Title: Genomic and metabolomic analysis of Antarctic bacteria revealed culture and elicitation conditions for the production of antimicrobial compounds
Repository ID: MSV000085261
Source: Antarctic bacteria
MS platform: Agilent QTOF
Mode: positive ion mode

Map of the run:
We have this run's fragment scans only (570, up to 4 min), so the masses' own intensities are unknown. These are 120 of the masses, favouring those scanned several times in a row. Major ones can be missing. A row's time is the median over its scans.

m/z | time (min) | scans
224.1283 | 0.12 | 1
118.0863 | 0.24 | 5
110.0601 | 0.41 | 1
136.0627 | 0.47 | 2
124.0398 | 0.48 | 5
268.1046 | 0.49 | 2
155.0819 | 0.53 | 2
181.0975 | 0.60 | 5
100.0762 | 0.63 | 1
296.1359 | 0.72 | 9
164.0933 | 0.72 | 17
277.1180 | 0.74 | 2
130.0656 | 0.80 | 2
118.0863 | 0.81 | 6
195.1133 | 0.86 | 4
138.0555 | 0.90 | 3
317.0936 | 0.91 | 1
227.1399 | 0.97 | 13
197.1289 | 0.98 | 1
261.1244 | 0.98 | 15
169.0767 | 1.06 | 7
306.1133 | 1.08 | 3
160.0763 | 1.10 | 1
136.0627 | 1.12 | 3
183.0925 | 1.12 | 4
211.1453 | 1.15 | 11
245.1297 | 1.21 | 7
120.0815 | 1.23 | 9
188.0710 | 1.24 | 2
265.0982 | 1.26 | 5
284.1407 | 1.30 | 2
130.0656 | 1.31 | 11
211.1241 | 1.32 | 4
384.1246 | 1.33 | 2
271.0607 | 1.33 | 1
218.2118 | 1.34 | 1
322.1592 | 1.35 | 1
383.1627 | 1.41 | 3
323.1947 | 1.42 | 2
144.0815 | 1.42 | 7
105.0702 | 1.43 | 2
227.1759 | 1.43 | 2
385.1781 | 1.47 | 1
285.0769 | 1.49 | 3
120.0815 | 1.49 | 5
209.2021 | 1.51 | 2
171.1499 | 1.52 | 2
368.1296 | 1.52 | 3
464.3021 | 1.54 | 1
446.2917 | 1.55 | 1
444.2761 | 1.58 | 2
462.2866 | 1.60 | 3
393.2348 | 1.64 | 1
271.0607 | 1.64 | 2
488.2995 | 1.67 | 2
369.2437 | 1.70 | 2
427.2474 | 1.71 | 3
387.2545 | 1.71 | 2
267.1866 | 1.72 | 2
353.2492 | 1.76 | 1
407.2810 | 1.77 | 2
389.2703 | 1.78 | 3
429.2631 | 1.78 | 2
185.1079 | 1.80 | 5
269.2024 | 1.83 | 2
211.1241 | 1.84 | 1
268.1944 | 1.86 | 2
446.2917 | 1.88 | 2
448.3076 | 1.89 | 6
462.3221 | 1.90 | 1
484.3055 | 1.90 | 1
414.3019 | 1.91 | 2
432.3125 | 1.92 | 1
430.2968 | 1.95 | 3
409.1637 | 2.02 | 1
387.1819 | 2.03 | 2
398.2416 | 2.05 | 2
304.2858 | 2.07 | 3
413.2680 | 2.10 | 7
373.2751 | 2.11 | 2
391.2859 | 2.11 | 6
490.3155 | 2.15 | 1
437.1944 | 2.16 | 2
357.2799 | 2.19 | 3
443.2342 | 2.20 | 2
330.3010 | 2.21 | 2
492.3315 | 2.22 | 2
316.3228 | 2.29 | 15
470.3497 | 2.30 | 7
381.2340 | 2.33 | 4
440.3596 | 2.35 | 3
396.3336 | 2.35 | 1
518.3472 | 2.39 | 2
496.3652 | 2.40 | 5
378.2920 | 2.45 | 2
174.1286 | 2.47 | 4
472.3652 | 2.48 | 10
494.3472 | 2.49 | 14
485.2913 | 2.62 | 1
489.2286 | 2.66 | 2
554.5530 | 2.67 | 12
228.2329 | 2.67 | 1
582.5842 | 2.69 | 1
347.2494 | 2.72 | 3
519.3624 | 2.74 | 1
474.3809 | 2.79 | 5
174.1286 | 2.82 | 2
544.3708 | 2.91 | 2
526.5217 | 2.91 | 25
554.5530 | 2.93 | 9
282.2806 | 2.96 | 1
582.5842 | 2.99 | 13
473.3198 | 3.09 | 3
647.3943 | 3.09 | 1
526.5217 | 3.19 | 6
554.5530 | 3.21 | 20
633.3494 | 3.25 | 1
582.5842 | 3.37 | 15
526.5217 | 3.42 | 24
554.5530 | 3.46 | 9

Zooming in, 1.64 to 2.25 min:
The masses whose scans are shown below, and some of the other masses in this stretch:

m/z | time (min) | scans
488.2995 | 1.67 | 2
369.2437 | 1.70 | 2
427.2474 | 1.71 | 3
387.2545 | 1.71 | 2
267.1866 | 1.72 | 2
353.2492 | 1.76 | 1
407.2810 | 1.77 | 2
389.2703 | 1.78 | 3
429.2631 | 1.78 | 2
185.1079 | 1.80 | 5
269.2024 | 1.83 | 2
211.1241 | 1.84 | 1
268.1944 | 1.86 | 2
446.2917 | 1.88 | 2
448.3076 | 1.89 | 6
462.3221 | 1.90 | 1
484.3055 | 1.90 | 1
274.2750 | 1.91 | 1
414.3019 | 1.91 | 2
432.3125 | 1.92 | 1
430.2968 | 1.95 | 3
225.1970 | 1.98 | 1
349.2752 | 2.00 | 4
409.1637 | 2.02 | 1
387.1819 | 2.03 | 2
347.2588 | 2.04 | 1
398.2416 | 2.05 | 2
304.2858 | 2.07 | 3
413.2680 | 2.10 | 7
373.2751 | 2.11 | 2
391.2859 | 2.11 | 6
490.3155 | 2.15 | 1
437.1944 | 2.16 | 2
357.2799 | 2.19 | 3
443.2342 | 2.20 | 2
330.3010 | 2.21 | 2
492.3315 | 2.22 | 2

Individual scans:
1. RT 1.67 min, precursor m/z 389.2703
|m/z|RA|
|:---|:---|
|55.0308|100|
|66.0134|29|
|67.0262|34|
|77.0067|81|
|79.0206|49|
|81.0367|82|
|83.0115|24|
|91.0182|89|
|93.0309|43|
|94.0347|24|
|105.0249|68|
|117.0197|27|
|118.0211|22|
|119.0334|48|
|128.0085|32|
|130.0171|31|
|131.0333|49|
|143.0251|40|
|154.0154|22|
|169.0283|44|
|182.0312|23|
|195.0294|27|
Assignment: Tentative composition C24H37O4+. This scan alone may not settle the call. Much of the strong signal is not assigned to this ion.

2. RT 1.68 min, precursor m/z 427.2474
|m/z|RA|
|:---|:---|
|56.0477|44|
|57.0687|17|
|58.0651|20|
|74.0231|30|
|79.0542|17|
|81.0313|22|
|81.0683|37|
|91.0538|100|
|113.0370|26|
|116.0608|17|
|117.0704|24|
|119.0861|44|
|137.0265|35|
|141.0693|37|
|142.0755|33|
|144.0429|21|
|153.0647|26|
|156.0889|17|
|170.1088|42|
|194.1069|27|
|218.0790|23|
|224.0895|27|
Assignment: Low-mass fragments fit 117.0704 C9H9+, 79.0542 C6H7+, 74.0231 C2H4NO2+, 58.0651 C3H8N+, 57.0687 C4H9+, 56.0477 C3H6N+.

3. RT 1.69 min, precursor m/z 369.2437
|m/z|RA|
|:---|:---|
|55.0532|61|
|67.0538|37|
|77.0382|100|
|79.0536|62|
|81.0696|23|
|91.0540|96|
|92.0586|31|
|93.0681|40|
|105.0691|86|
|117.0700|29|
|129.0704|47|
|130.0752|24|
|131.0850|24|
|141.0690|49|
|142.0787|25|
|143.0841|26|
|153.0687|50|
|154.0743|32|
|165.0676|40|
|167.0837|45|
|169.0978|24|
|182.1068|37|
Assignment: Tentative composition C24H33O3+. This ion alone may not settle the call. (p = 0.51).
Peak formulas, by exact mass:
  167.0837: C13H11+
  153.0687: C12H9+
  143.0841: C11H11+
  141.0690: C11H9+
  131.0850: C10H11+
  129.0704: C10H9+
  117.0700: C9H9+
  105.0691: C8H9+
  93.0681: C7H9+
  91.0540: C7H7+
  81.0696: C6H9+
  79.0536: C6H7+
  77.0382: C6H5+
  67.0538: C5H7+
  55.0532: C4H7+

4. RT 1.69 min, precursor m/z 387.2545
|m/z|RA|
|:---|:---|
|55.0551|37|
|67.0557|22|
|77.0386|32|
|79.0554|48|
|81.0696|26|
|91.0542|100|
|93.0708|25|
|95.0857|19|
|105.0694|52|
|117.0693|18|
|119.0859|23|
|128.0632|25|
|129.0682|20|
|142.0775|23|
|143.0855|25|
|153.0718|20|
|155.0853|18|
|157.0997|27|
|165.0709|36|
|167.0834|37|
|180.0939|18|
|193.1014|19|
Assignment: Tentatively Medroxyprogesterone acetate, CC(=O)OC1(C(C)=O)CCC2C3CC(C)=C4CC(=O)CCC4(C)C3CCC21C (C24H34O4, [M+H]+). This scan alone may not settle the call. (p = 0.57).
Peak formulas, by exact mass:
  193.1014: C15H13+
  167.0834: C13H11+
  165.0709: C13H9+
  157.0997: C12H13+
  155.0853: C12H11+
  143.0855: C11H11+
  129.0682: C10H9+
  119.0859: C9H11+
  117.0693: C9H9+
  105.0694: C8H9+
  95.0857: C7H11+
  93.0708: C7H9+
  91.0542: C7H7+
  81.0696: C6H9+
  79.0554: C6H7+
  77.0386: C6H5+
  55.0551: C4H7+
Candidates for C24H34O4 [M+H]+, with the chance of each:
  Medroxyprogesterone acetate, CC(=O)OC1(C(C)=O)CCC2C3CC(C)=C4CC(=O)CCC4(C)C3CCC21C 0.57
  not listed 0.43

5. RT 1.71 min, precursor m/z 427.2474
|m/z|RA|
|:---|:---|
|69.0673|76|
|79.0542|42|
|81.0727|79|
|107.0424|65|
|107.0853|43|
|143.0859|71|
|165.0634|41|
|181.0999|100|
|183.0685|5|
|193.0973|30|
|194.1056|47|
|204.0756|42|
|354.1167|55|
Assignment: Tentative composition C24H36NaO5+. This ion alone may not settle the call. (p = 0.72).
Peak formulas, by exact mass:
  143.0859: C11H11+
  107.0853: C8H11+
  79.0542: C6H7+

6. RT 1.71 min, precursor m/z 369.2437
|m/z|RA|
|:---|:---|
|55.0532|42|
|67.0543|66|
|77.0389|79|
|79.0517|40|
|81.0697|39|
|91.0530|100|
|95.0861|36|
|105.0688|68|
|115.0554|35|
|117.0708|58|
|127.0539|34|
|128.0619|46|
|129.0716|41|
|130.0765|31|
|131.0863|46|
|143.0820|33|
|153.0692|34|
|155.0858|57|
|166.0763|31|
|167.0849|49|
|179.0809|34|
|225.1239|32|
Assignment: Tentative composition C24H33O3+. This ion alone may not settle the call. (p = 0.61).
Peak formulas, by exact mass:
  167.0849: C13H11+
  155.0858: C12H11+
  153.0692: C12H9+
  131.0863: C10H11+
  127.0539: C10H7+
  117.0708: C9H9+
  115.0554: C9H7+
  105.0688: C8H9+
  95.0861: C7H11+
  91.0530: C7H7+
  81.0697: C6H9+
  77.0389: C6H5+
  67.0543: C5H7+
  55.0532: C4H7+

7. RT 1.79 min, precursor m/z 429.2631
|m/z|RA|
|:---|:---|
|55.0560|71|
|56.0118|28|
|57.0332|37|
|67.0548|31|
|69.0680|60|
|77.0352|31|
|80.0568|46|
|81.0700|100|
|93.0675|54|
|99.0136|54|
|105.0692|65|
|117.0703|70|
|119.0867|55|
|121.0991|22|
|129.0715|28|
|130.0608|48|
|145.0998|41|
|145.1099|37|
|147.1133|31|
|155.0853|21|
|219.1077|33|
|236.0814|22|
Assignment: Tentative composition C26H37O5+. Much of the strong signal is not assigned to this ion.

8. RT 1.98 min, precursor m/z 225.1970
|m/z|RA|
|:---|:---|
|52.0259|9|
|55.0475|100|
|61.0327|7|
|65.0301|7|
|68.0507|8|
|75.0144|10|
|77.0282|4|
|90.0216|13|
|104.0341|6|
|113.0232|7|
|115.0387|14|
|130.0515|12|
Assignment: Tentative composition C13H25N2O+. This scan alone may not settle the call. Much of the strong signal is not assigned to this ion.

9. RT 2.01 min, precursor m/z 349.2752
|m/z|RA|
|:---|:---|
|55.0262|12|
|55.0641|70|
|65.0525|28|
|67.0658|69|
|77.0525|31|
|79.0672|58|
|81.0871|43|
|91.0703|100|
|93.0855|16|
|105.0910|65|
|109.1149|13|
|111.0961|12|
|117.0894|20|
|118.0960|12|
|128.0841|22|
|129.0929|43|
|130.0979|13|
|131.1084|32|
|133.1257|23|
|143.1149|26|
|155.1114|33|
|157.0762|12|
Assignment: Low-mass fragments fit 118.0960 C4H12N3O+, 105.0910 C5H13O2+.

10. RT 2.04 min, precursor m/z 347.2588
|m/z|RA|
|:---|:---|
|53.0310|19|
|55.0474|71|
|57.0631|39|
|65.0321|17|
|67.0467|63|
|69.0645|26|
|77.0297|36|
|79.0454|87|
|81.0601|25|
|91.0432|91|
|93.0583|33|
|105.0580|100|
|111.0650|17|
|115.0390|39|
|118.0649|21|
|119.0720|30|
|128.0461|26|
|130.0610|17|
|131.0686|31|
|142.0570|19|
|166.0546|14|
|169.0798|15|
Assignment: Tentative composition C22H35O3+. This scan alone may not settle the call. Much of the strong signal is not assigned to this ion.

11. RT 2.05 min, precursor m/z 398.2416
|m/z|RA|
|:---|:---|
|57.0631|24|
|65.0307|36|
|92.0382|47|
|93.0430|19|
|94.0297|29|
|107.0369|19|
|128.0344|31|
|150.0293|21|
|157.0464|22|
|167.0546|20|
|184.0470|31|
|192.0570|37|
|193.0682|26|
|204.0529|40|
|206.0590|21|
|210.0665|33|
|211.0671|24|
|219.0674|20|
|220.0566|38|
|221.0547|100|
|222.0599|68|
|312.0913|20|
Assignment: Tentative composition C21H33N3NaO3+. This ion alone may not settle the call. Much of the strong signal is not assigned to this ion.

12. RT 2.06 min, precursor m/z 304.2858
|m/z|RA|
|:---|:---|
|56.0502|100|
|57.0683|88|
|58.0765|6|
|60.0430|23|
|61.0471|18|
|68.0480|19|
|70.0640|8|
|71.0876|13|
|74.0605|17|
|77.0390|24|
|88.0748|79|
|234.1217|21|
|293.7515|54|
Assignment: Tentative composition C17H38NO3+. (p = 0.80).
Peak formulas, by exact mass:
  88.0748: C4H10NO+
  77.0390: C6H5+
  74.0605: C3H8NO+
  70.0640: C4H8N+
  68.0480: C4H6N+
  60.0430: C2H6NO+
  57.0683: C4H9+
  56.0502: C3H6N+
Candidates for C17H37NO3 [M+H]+, with the chance of each:
  CCCCCCCCCCCCOCN(CCO)CCO (in silico) 0.06
  N,N-bis(2-hydroxyethyl)tridecan-1-amine oxide, CCCCCCCCCCCCC[N+]([O-])(CCO)CCO 0.05
  3-[dodecyl(2-hydroxyethyl)amino]propane-1,2-diol, CCCCCCCCCCCCN(CCO)CC(O)CO 0.03
  not listed 0.86

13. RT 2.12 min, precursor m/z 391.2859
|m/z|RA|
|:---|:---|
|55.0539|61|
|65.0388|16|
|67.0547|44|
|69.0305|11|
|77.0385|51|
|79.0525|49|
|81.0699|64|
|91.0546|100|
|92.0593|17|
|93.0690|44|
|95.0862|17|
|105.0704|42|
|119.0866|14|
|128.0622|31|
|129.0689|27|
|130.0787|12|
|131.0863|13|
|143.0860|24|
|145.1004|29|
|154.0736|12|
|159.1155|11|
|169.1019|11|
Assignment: Tentative composition C24H39O4+. (p = 0.60).
Peak formulas, by exact mass:
  169.1019: C13H13+
  159.1155: C12H15+
  145.1004: C11H13+
  143.0860: C11H11+
  131.0863: C10H11+
  129.0689: C10H9+
  119.0866: C9H11+
  105.0704: C8H9+
  95.0862: C7H11+
  93.0690: C7H9+
  91.0546: C7H7+
  81.0699: C6H9+
  79.0525: C6H7+
  77.0385: C6H5+
  67.0547: C5H7+
  65.0388: C5H5+
  55.0539: C4H7+

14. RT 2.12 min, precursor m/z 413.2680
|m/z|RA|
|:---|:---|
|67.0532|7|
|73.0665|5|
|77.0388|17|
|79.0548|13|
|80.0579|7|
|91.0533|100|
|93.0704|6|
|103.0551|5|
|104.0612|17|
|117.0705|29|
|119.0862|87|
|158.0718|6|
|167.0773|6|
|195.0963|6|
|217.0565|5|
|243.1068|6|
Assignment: Tentative composition C24H38NaO4+. This ion alone may not settle the call. (p = 0.76).
Peak formulas, by exact mass:
  119.0862: C9H11+
  117.0705: C9H9+
  103.0551: C8H7+
  93.0704: C7H9+
  91.0533: C7H7+
  79.0548: C6H7+
  77.0388: C6H5+

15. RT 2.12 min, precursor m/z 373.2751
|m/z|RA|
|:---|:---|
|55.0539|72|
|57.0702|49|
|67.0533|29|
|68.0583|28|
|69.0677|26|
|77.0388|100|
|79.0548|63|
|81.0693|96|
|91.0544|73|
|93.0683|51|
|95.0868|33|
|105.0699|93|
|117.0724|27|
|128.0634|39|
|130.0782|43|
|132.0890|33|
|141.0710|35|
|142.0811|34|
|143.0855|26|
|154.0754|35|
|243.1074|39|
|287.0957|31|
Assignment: Likely formula C24H36O3 ([M+H]+, ion C24H37O3+). (p = 0.72). Class: Steroids and steroid derivatives.
Peak formulas, by exact mass:
  143.0855: C11H11+
  141.0710: C11H9+
  105.0699: C8H9+
  95.0868: C7H11+
  93.0683: C7H9+
  91.0544: C7H7+
  81.0693: C6H9+
  79.0548: C6H7+
  77.0388: C6H5+
  67.0533: C5H7+
  57.0702: C4H9+
  55.0539: C4H7+

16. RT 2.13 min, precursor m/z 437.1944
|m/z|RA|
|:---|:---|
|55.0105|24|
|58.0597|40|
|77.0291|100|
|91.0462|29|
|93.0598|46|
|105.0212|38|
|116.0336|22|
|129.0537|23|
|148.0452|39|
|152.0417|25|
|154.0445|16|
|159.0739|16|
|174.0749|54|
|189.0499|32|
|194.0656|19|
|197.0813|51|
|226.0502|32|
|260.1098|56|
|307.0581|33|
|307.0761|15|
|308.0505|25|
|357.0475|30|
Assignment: Tentative composition C24H30NaO6+. This scan alone may not settle the call. Much of the strong signal is not assigned to this ion.

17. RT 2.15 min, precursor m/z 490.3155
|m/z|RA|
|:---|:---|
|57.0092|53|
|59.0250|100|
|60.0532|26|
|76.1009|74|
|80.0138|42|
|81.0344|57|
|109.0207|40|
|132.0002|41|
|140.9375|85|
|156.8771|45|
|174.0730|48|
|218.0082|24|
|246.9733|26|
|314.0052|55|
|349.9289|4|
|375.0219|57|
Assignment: Low-mass fragments fit 81.0344 C5H5O+, 80.0138 C4H2NO+.

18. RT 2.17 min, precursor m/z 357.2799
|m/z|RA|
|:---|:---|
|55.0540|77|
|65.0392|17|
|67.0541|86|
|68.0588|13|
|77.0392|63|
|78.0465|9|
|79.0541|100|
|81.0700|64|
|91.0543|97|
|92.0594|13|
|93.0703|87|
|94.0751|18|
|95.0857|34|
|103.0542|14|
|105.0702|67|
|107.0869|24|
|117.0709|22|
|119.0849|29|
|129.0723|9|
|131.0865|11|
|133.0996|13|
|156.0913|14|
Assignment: Tentative composition C24H37O2+. (p = 0.56).
Peak formulas, by exact mass:
  133.0996: C10H13+
  131.0865: C10H11+
  119.0849: C9H11+
  117.0709: C9H9+
  105.0702: C8H9+
  103.0542: C8H7+
  95.0857: C7H11+
  93.0703: C7H9+
  91.0543: C7H7+
  81.0700: C6H9+
  79.0541: C6H7+
  77.0392: C6H5+
  67.0541: C5H7+
  65.0392: C5H5+
  55.0540: C4H7+

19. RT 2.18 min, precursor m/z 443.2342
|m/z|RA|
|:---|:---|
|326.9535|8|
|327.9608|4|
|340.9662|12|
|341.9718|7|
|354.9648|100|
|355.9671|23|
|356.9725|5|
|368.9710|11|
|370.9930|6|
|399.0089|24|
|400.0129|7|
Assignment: Tentative composition C28H31N2O3+. This scan alone may not settle the call. Much of the strong signal is not assigned to this ion.

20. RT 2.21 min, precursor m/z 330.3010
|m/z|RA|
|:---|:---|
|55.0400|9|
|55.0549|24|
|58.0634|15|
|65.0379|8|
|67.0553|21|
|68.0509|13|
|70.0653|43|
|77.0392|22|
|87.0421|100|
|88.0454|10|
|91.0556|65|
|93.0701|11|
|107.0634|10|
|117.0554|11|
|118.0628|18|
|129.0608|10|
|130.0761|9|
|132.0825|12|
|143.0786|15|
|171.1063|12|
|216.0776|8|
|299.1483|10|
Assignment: The ion is C19H40NO3+. This scan alone may not settle the call. (p = 0.92).
Peak formulas, by exact mass:
  117.0554: C5H9O3+
  93.0701: C7H9+
  87.0421: C4H7O2+
  77.0392: C6H5+
  67.0553: C5H7+
  65.0379: C5H5+
  55.0549: C4H7+

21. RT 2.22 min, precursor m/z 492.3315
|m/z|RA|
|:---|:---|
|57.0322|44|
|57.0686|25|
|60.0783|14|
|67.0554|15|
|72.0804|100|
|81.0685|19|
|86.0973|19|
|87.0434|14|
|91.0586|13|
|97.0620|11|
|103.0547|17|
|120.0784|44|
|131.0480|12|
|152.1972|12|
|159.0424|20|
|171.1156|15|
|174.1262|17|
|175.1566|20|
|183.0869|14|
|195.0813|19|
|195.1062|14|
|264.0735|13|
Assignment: Low-mass fragments fit 103.0547 C8H7+, 87.0434 C4H7O2+, 86.0973 C5H12N+, 72.0804 C4H10N+, 67.0554 C5H7+, 57.0686 C4H9+, 57.0322 C3H5O+. Tentative formulas, best first: C28H46NO6+, score 0.43.

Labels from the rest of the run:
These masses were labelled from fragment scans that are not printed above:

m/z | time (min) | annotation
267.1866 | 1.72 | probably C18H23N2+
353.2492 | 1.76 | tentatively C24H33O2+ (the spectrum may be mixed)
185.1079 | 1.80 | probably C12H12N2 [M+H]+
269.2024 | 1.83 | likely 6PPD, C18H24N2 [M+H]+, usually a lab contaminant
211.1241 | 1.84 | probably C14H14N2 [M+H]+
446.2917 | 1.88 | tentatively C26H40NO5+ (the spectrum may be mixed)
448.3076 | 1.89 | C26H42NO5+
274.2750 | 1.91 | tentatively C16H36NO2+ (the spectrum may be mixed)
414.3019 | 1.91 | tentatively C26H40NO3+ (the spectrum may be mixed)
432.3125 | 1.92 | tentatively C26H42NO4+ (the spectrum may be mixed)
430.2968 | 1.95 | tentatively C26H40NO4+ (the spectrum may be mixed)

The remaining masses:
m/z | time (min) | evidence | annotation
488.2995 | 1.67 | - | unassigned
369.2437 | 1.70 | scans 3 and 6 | tentatively C24H33O3+
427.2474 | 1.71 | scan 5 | tentatively C24H36NaO5+
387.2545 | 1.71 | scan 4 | tentatively Medroxyprogesterone acetate, C24H34O4 [M+H]+
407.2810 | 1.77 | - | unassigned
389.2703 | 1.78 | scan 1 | tentatively C24H37O4+ (the spectrum may be mixed)
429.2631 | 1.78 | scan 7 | tentatively C26H37O5+ (the spectrum may be mixed)
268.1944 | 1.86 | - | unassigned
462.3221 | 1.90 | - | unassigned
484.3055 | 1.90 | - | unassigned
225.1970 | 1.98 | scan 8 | tentatively C13H25N2O+ (the spectrum may be mixed)
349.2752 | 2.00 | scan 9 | unassigned
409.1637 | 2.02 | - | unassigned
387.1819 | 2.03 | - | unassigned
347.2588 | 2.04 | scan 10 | tentatively C22H35O3+ (the spectrum may be mixed)
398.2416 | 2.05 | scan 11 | tentatively C21H33N3NaO3+ (the spectrum may be mixed)
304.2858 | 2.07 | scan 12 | tentatively C17H38NO3+
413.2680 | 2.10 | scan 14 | tentatively C24H38NaO4+
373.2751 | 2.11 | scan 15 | probably C24H36O3 [M+H]+
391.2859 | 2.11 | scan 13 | tentatively C24H39O4+
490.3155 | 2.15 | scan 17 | unassigned
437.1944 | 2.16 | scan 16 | tentatively C24H30NaO6+ (the spectrum may be mixed)
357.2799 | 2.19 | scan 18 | tentatively C24H37O2+
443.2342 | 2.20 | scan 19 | tentatively C28H31N2O3+ (the spectrum may be mixed)
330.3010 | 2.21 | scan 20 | probably C19H40NO3+
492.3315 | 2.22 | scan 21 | unassigned